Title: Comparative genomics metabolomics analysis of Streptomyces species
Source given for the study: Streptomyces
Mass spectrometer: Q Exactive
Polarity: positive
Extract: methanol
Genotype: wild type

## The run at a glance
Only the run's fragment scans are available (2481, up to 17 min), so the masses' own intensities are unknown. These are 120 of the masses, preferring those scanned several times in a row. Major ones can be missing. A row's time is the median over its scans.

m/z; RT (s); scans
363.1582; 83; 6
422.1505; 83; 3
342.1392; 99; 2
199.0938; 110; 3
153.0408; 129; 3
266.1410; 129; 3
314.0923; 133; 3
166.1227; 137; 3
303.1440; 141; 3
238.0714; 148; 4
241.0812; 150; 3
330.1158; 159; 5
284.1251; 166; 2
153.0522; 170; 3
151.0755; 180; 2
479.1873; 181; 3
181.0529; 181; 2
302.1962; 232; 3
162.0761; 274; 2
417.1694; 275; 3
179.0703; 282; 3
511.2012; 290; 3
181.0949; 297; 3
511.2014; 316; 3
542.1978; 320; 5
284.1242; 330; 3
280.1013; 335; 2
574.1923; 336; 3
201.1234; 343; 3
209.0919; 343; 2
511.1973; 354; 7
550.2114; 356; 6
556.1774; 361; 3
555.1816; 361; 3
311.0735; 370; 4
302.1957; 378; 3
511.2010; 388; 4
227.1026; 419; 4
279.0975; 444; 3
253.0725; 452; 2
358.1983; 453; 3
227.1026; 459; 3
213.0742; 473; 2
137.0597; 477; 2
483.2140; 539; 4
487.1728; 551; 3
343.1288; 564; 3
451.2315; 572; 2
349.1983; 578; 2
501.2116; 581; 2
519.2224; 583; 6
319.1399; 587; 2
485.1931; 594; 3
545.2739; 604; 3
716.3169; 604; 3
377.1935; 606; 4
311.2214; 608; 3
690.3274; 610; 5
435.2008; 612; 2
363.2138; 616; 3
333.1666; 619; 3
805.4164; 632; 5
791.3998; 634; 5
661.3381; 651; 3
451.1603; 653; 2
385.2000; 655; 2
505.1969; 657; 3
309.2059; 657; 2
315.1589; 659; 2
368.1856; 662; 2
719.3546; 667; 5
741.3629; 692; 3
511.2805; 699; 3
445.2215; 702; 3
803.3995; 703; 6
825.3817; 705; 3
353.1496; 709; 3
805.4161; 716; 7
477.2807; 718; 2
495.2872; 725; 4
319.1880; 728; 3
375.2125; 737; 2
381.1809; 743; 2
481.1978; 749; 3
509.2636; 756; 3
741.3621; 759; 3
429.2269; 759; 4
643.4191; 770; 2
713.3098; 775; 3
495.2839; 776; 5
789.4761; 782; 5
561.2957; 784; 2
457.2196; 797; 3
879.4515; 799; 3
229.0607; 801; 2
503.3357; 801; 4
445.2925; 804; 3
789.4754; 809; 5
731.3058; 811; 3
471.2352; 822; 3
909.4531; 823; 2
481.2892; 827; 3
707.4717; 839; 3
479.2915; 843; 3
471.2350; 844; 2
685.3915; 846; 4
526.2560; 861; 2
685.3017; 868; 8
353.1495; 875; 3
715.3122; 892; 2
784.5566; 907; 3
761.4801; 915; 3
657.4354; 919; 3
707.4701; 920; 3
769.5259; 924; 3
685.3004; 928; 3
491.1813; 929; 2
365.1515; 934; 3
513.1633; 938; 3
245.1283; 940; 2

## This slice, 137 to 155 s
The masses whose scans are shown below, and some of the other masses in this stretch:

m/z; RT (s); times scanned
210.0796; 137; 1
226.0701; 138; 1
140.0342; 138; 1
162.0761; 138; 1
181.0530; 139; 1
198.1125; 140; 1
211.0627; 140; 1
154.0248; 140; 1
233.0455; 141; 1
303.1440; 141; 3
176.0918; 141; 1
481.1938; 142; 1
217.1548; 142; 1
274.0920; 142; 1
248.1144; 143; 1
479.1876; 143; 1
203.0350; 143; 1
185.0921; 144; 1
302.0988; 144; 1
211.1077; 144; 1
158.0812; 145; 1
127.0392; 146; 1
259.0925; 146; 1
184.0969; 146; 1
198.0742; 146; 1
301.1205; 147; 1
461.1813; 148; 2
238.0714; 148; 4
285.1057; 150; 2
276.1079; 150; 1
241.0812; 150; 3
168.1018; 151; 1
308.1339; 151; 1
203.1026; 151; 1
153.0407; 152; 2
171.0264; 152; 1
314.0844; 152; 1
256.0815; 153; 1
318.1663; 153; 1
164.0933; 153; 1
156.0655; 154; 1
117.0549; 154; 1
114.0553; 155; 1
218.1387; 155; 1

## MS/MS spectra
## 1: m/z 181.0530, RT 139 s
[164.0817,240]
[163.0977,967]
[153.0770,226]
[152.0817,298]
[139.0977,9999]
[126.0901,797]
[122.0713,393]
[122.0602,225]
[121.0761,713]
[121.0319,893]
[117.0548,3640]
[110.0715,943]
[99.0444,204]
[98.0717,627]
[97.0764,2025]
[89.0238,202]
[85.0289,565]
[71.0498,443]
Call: Tentative composition C6H13O4S+. The call may need more than this one scan. Much of the strong signal is not assigned to this ion.

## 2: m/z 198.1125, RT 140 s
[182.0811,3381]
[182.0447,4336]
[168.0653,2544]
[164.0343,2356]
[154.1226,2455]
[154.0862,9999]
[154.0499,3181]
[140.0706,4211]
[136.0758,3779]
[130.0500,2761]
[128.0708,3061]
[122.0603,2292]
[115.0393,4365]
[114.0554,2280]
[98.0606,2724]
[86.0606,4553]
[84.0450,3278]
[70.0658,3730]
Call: Composition C10H16NO3+; not identified further.
Peak assignments:
- 182.0811 = C9H12NO3+ (loss of CH4)
- 168.0653 = C8H10NO3+ (loss of C2H6)
- 154.1226 = C9H16NO+ (loss of CO2)
- 154.0862 = C8H12NO2+ (loss of C2H4O)
- 154.0499 = C7H8NO3+ (loss of C3H8)
- 140.0706 = C7H10NO2+ (loss of C3H6O)
- 136.0758 = C8H10NO+ (loss of C2H6O2)
- 130.0500 = C5H8NO3+ (loss of C5H8)
- 128.0708 = C6H10NO2+ (loss of C4H6O)
- 122.0603 = C7H8NO+ (loss of C3H8O2)
- 115.0393 = C5H7O3+ (loss of C5H9N)
- 114.0554 = C5H8NO2+ (loss of C5H8O)
- 98.0606 = C5H8NO+
- 86.0606 = C4H8NO+
- 84.0450 = C4H6NO+
- 70.0658 = C4H8N+

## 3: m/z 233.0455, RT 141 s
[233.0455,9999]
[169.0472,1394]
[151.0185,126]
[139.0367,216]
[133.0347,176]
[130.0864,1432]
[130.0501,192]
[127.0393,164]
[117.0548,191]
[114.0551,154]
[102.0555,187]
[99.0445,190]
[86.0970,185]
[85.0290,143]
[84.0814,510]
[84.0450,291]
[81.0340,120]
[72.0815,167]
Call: Low-mass fragments fit 130.0501 C5H8NO3+, 127.0393 C6H7O3+, 114.0551 C5H8NO2+, 102.0555 C4H8NO2+, 85.0290 C4H5O2+, 84.0814 C5H10N+, 84.0450 C4H6NO+, 81.0340 C5H5O+. Possible markers: 84.0814 (lysine or pipecolate immonium), 84.0450 (glutamate or glutamine fragment).

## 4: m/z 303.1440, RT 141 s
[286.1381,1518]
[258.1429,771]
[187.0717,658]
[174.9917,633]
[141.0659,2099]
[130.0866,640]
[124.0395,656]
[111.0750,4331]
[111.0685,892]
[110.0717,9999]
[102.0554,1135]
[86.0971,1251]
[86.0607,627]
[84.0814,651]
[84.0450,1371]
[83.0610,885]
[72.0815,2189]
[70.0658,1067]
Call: Low-mass fragments fit 141.0659 C6H9N2O2+, 130.0866 C6H12NO2+, 124.0395 C6H6NO2+, 110.0717 C5H8N3+, 102.0554 C4H8NO2+, 84.0814 C5H10N+, 84.0450 C4H6NO+, 83.0610 C4H7N2+. Possible markers: 110.0717 (histidine immonium).

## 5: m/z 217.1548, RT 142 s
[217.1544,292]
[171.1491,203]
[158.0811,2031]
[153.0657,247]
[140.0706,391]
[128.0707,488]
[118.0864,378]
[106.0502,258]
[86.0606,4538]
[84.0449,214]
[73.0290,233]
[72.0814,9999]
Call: Ion C10H21N2O3+, likely [M+H]+ of C10H20N2O3; structure open.
Peak assignments:
- 217.1544 = C10H21N2O3+ (precursor)
- 158.0811 = C7H12NO3+ (loss of C3H9N)
- 128.0707 = C6H10NO2+ (loss of C4H11NO)
- 86.0606 = C4H8NO+
- 72.0814 = C4H10N+

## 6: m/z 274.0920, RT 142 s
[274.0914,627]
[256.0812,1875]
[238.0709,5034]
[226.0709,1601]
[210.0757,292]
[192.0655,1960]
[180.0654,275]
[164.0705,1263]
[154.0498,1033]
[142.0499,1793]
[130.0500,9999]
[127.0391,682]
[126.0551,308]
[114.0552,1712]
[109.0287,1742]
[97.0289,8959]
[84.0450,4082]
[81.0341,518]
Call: Composition C11H16NO7+; not identified further. Likely class: Carboxylic acids and derivatives.
Ranked candidates for C11H17NO8 [M+H-H2O]+:
- N-Fructosyl pyroglutamate, O=C(O)C1CCC(=O)N1CC1(O)OC(CO)C(O)C1O: 12%
- O=C(O)C1CCC(=O)N1CC1(O)OCC(O)C(O)C1O: 7%
- O=C(CN1C(=O)CCC1C(=O)O)C(O)C(O)C(O)CO: 4%
- none of these: 77%
Peak assignments:
- 274.0914 = C11H16NO7+ (precursor)
- 256.0812 = C11H14NO6+ (loss of H2O)
- 238.0709 = C11H12NO5+ (loss of 2 H2O)
- 226.0709 = C10H12NO5+ (loss of CH4O2)
- 192.0655 = C10H10NO3+
- 164.0705 = C9H10NO2+
- 154.0498 = C7H8NO3+
- 142.0499 = C6H8NO3+
- 130.0500 = C5H8NO3+
- 127.0391 = C6H7O3+
- 114.0552 = C5H8NO2+
- 109.0287 = C6H5O2+
- 97.0289 = C5H5O2+
- 84.0450 = C4H6NO+
- 81.0341 = C5H5O+

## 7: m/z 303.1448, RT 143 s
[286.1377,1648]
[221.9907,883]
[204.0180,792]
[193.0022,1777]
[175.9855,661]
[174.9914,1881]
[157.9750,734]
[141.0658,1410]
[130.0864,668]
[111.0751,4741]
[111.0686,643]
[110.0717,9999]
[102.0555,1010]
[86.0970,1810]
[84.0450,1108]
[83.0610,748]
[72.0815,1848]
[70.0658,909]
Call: Tentative composition C15H19N4O3+. Likely class: Carboxylic acids and derivatives.
Ranked candidates for C15H18N4O3 [M+H]+:
- Histidinyl-Phenylalanine, NC(Cc1cnc[nH]1)C(=O)NC(Cc1ccccc1)C(=O)O: 38%
- Phe-his, NC(Cc1ccccc1)C(=O)NC(Cc1cnc[nH]1)C(=O)O: 4%
- none of these: 58%
Peak assignments:
- 141.0658 = C6H9N2O2+
- 130.0864 = C6H12NO2+
- 110.0717 = C5H8N3+
- 102.0555 = C4H8NO2+
- 86.0970 = C5H12N+
- 84.0450 = C4H6NO+
- 83.0610 = C4H7N2+
- 72.0815 = C4H10N+
- 70.0658 = C4H8N+

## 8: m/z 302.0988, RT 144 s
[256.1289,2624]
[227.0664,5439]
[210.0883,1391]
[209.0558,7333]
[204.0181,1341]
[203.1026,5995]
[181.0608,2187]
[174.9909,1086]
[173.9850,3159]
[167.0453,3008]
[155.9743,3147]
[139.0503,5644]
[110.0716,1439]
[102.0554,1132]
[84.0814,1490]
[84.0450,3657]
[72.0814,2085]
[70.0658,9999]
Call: Neutral losses: C2H5NO2 to 227.0664. Low-mass fragments fit 139.0503 C6H7N2O2+, 110.0716 C5H8N3+, 102.0554 C4H8NO2+, 84.0450 C4H6NO+. Possible markers: 84.0450 (glutamate or glutamine fragment).

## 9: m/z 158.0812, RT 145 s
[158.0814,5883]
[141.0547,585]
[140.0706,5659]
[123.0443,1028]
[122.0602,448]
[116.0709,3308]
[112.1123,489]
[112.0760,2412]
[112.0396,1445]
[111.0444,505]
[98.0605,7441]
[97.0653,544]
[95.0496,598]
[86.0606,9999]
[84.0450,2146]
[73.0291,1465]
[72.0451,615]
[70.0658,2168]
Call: Composition C7H12NO3+; not identified further.
Peak assignments:
- 158.0814 = C7H12NO3+ (precursor)
- 141.0547 = C7H9O3+ (loss of NH3)
- 140.0706 = C7H10NO2+ (loss of H2O)
- 123.0443 = C7H7O2+ (loss of H2O + NH3)
- 122.0602 = C7H8NO+ (loss of 2 H2O)
- 116.0709 = C5H10NO2+ (loss of C2H2O)
- 112.0760 = C6H10NO+ (loss of CH2O2)
- 112.0396 = C5H6NO2+ (loss of C2H6O)
- 111.0444 = C6H7O2+ (loss of CH5NO)
- 98.0605 = C5H8NO+ (loss of C2H4O2)
- 97.0653 = C6H9O+ (loss of CH3NO2)
- 95.0496 = C6H7O+ (loss of CH5NO2)
- 86.0606 = C4H8NO+ (loss of C3H4O2)
- 84.0450 = C4H6NO+ (loss of C3H6O2)
- 73.0291 = C3H5O2+ (loss of C4H7NO)
- 72.0451 = C3H6NO+ (loss of C4H6O2)
- 70.0658 = C4H8N+ (loss of C3H4O3)

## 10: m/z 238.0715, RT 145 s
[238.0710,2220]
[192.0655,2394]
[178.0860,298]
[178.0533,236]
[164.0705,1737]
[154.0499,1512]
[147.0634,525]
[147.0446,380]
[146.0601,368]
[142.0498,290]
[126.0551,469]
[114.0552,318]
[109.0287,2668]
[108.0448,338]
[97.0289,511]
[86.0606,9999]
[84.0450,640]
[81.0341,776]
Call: Composition C11H12NO5+; not identified further.
Peak assignments:
- 238.0710 = C11H12NO5+ (precursor)
- 192.0655 = C10H10NO3+ (loss of CH2O2)
- 164.0705 = C9H10NO2+ (loss of C2H2O3)
- 154.0499 = C7H8NO3+ (loss of C4H4O2)
- 126.0551 = C6H8NO2+
- 109.0287 = C6H5O2+
- 97.0289 = C5H5O2+
- 86.0606 = C4H8NO+
- 84.0450 = C4H6NO+
- 81.0341 = C5H5O+

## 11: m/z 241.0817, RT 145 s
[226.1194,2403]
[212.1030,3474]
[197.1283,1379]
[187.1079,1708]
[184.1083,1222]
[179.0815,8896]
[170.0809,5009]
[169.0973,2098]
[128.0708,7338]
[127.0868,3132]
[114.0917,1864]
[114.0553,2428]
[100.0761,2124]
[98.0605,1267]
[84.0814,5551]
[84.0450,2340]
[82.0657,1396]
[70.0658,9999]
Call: Tentative composition C10H13N2O5+. Another ion of the same compound would help confirm this.
Peak assignments:
- 179.0815 = C9H11N2O2+ (loss of CH2O3)
- 170.0809 = C8H12NO3+ (loss of C2HNO2)
- 169.0973 = C8H13N2O2+ (loss of C2O3)
- 128.0708 = C6H10NO2+
- 127.0868 = C6H11N2O+
- 114.0553 = C5H8NO2+
- 100.0761 = C5H10NO+
- 98.0605 = C5H8NO+
- 84.0814 = C5H10N+
- 84.0450 = C4H6NO+
- 82.0657 = C5H8N+
- 70.0658 = C4H8N+

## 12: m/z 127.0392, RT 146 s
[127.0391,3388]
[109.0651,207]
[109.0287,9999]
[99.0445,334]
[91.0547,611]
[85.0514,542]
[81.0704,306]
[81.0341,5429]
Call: Composition C6H7O3+; not identified further.
Peak assignments:
- 127.0391 = C6H7O3+ (precursor)
- 109.0287 = C6H5O2+ (loss of H2O)
- 81.0341 = C5H5O+ (loss of CH2O2)

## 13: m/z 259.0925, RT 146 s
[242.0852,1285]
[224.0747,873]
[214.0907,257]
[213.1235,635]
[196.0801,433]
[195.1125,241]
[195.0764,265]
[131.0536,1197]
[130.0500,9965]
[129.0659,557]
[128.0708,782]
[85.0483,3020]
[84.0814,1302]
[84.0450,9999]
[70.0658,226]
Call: Composition C10H15N2O6+; not identified further. Likely class: Carboxylic acids and derivatives.
Peak assignments:
- 130.0500 = C5H8NO3+
- 129.0659 = C5H9N2O2+
- 128.0708 = C6H10NO2+
- 84.0814 = C5H10N+
- 84.0450 = C4H6NO+

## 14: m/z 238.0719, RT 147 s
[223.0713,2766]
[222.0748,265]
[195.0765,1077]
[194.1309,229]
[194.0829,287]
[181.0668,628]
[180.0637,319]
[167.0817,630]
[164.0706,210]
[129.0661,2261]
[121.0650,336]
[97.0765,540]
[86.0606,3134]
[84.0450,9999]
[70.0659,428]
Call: Composition C11H12NO5+; not identified further. This scan alone may not settle the call.
Peak assignments:
- 86.0606 = C4H8NO+
- 84.0450 = C4H6NO+
- 70.0659 = C4H8N+

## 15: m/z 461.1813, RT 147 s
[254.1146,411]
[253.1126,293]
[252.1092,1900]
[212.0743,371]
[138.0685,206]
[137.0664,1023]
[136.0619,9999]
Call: Low-mass fragments fit 136.0619 C5H6N5+. Possible markers: 136.0619 (protonated adenine). Tentative formulas, best first: C17H29N6O7S+ 0.15.

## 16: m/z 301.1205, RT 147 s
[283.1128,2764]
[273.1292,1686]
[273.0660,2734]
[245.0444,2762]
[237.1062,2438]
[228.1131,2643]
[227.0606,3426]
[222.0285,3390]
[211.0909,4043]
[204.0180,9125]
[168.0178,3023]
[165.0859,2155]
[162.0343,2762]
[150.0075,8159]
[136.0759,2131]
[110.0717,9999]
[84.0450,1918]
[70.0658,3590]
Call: Low-mass fragments fit 136.0759 C8H10NO+, 110.0717 C5H8N3+, 84.0450 C4H6NO+. Possible markers: 136.0759 (tyrosine immonium), 110.0717 (histidine immonium), 84.0450 (glutamate or glutamine fragment).

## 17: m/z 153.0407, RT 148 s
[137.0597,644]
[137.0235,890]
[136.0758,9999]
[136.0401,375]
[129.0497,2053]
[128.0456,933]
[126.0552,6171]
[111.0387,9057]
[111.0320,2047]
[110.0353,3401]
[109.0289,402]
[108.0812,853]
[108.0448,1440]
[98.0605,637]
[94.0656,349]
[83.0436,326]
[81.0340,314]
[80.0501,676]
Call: Ion C5H5N4O2+, likely [M+H]+ of C5H4N4O2; structure open. Much of the strong signal is not assigned to this ion.

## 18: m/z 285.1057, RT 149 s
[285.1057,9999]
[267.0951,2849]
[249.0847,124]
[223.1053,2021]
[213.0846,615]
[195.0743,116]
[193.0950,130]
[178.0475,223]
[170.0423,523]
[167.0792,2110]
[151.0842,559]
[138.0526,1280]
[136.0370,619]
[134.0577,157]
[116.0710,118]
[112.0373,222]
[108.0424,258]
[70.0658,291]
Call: Ion C10H18N2NaO6+, likely [M+Na]+ of C10H18N2O6; structure open. Likely class: Carboxylic acids and derivatives.
Peak assignments:
- 285.1057 = C10H18N2NaO6+ (precursor)
- 267.0951 = C10H16N2NaO5+ (loss of H2O)
- 223.1053 = C9H16N2NaO3+ (loss of CH2O3)
- 213.0846 = C7H14N2NaO4+ (loss of C3H4O2)
- 195.0743 = C7H12N2NaO3+ (loss of C3H6O3)
- 193.0950 = C8H14N2NaO2+ (loss of C2H4O4)
- 178.0475 = C7H9NNaO3+
- 170.0423 = C5H9NNaO4+
- 167.0792 = C6H12N2NaO2+
- 151.0842 = C6H12N2NaO+
- 138.0526 = C5H9NNaO2+
- 136.0370 = C5H7NNaO2+
- 134.0577 = C6H9NNaO+
- 116.0710 = C5H10NO2+
- 112.0373 = C3H7NNaO2+
- 108.0424 = C4H7NNaO+
- 70.0658 = C4H8N+

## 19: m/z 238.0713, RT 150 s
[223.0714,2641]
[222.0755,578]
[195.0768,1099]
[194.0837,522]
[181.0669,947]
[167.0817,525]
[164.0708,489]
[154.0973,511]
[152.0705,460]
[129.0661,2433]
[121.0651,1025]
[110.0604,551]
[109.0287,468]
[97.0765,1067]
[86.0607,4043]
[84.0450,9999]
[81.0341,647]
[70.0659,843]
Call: Composition C11H12NO5+; not identified further. This scan alone may not settle the call.
Peak assignments:
- 164.0708 = C9H10NO2+ (loss of C2H2O3)
- 152.0705 = C8H10NO2+ (loss of C3H2O3)
- 121.0651 = C8H9O+
- 110.0604 = C6H8NO+
- 109.0287 = C6H5O2+
- 86.0607 = C4H8NO+
- 84.0450 = C4H6NO+
- 81.0341 = C5H5O+
- 70.0659 = C4H8N+

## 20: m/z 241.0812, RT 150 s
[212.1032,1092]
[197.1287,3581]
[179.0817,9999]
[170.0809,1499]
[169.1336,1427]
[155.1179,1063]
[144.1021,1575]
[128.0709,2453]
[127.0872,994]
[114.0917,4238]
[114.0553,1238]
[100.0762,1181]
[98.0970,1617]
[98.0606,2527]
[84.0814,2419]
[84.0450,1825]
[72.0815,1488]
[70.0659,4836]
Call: Low-mass fragments fit 170.0809 C8H12NO3+, 144.1021 C7H14NO2+, 128.0709 C6H10NO2+, 127.0872 C6H11N2O+, 114.0917 C6H12NO+, 114.0553 C5H8NO2+, 100.0762 C5H10NO+, 98.0970 C6H12N+, 98.0606 C5H8NO+, 84.0814 C5H10N+, 84.0450 C4H6NO+. Possible markers: 84.0814 (lysine or pipecolate immonium), 84.0450 (glutamate or glutamine fragment).

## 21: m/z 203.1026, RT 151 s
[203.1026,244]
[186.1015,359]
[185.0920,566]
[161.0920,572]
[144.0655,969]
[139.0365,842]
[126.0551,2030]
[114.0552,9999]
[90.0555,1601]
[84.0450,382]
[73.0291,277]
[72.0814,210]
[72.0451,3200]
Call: Ion C8H15N2O4+, likely [M+H]+ of C8H14N2O4; structure open. Likely class: Carboxylic acids and derivatives.
Ranked candidates for C8H14N2O4 [M+H]+:
- 3-(3-acetamidopropanoylamino)propanoic acid, CC(=O)NCCC(=O)NCCC(=O)O: 48%
- none of these: 52%
Peak assignments:
- 203.1026 = C8H15N2O4+ (precursor)
- 185.0920 = C8H13N2O3+ (loss of H2O)
- 161.0920 = C6H13N2O3+ (loss of C2H2O)
- 144.0655 = C6H10NO3+ (loss of C2H5NO)
- 126.0551 = C6H8NO2+ (loss of C2H7NO2)
- 114.0552 = C5H8NO2+ (loss of C3H7NO2)
- 90.0555 = C3H8NO2+
- 72.0451 = C3H6NO+

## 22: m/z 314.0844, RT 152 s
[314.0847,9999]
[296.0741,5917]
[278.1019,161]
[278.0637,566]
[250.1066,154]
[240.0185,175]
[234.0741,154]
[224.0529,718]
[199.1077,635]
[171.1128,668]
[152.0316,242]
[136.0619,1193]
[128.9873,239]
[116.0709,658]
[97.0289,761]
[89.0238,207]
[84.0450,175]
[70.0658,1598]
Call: Composition C11H17NNaO8+; not identified further. Another ion of the same compound would help confirm this.
Peak assignments:
- 314.0847 = C11H17NNaO8+ (precursor)
- 296.0741 = C11H15NNaO7+ (loss of H2O)
- 224.0529 = C8H11NNaO5+ (loss of C3H6O3)
- 152.0316 = C5H7NNaO3+
- 116.0709 = C5H10NO2+
- 97.0289 = C5H5O2+
- 70.0658 = C4H8N+

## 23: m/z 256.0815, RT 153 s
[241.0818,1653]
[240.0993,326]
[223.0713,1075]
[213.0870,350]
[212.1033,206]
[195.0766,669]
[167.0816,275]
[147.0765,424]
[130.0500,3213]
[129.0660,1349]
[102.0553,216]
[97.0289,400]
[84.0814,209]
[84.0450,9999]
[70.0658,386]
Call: Composition C11H14NO6+; not identified further.
Ranked candidates for C11H13NO6 [M+H]+:
- ribosylnicotinic acid, O=C([O-])c1ccc[n+](C2OC(CO)C(O)C2O)c1: 32%
- none of these: 68%
Peak assignments:
- 130.0500 = C5H8NO3+
- 97.0289 = C5H5O2+
- 84.0450 = C4H6NO+

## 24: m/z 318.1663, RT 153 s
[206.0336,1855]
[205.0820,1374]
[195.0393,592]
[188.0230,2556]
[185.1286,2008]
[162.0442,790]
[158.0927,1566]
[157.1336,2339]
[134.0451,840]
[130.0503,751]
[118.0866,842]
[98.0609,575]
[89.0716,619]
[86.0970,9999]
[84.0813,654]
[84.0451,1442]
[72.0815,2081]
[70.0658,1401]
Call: Ion C13H24N3O6+, likely [M+H]+ of C13H23N3O6; structure open.
Peak assignments:
- 205.0820 = C7H13N2O5+
- 185.1286 = C9H17N2O2+
- 158.0927 = C6H12N3O2+
- 157.1336 = C8H17N2O+
- 134.0451 = C4H8NO4+
- 130.0503 = C5H8NO3+
- 118.0866 = C5H12NO2+
- 98.0609 = C5H8NO+
- 89.0716 = C3H9N2O+
- 86.0970 = C5H12N+
- 84.0813 = C5H10N+
- 84.0451 = C4H6NO+
- 72.0815 = C4H10N+
- 70.0658 = C4H8N+

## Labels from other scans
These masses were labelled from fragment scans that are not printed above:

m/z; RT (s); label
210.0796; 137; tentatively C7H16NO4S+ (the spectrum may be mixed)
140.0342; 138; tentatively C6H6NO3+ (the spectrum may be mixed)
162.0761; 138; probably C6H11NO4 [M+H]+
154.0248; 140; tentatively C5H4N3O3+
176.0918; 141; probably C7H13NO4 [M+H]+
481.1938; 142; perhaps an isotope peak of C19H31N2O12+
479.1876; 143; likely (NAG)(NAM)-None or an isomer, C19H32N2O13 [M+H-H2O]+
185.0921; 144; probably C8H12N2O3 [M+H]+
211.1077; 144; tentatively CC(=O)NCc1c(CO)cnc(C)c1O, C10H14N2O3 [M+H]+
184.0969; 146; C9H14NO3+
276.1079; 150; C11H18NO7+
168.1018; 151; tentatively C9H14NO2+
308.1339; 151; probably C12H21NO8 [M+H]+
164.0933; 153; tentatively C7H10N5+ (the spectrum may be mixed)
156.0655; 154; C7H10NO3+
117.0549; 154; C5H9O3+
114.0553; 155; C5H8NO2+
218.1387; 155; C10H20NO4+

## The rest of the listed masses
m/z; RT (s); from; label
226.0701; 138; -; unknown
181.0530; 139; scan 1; tentatively C6H13O4S+ (the spectrum may be mixed)
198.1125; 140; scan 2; C10H16NO3+
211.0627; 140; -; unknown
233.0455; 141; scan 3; unknown
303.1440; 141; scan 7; tentatively C15H19N4O3+
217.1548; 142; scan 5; probably C10H20N2O3 [M+H]+
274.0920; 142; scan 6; C11H16NO7+
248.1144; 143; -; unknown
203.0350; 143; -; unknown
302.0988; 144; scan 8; unknown
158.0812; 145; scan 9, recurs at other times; C7H12NO3+ (perhaps background, or a peak's tail)
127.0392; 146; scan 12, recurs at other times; C6H7O3+ (perhaps background, or a peak's tail)
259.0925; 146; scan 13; C10H15N2O6+
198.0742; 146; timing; probably [M+Na]+ of the molecule that gives 176.0918 (C7H13NO4)
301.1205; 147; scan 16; unknown
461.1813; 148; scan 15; unknown
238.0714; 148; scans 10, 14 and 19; C11H12NO5+
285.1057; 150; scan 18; probably C10H18N2O6 [M+Na]+
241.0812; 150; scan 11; tentatively C10H13N2O5+
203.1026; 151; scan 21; probably C8H14N2O4 [M+H]+
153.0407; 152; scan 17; probably C5H4N4O2 [M+H]+ (the spectrum may be mixed)
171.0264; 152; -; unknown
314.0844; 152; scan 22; probably C11H17NNaO8+
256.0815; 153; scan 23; C11H14NO6+
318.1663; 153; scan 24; probably C13H23N3O6 [M+H]+

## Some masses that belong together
- At 141 s, 2 masses probably come from one molecule, C7H13NO4: 176.0918 [M+H]+ and 198.0742 [M+Na]+.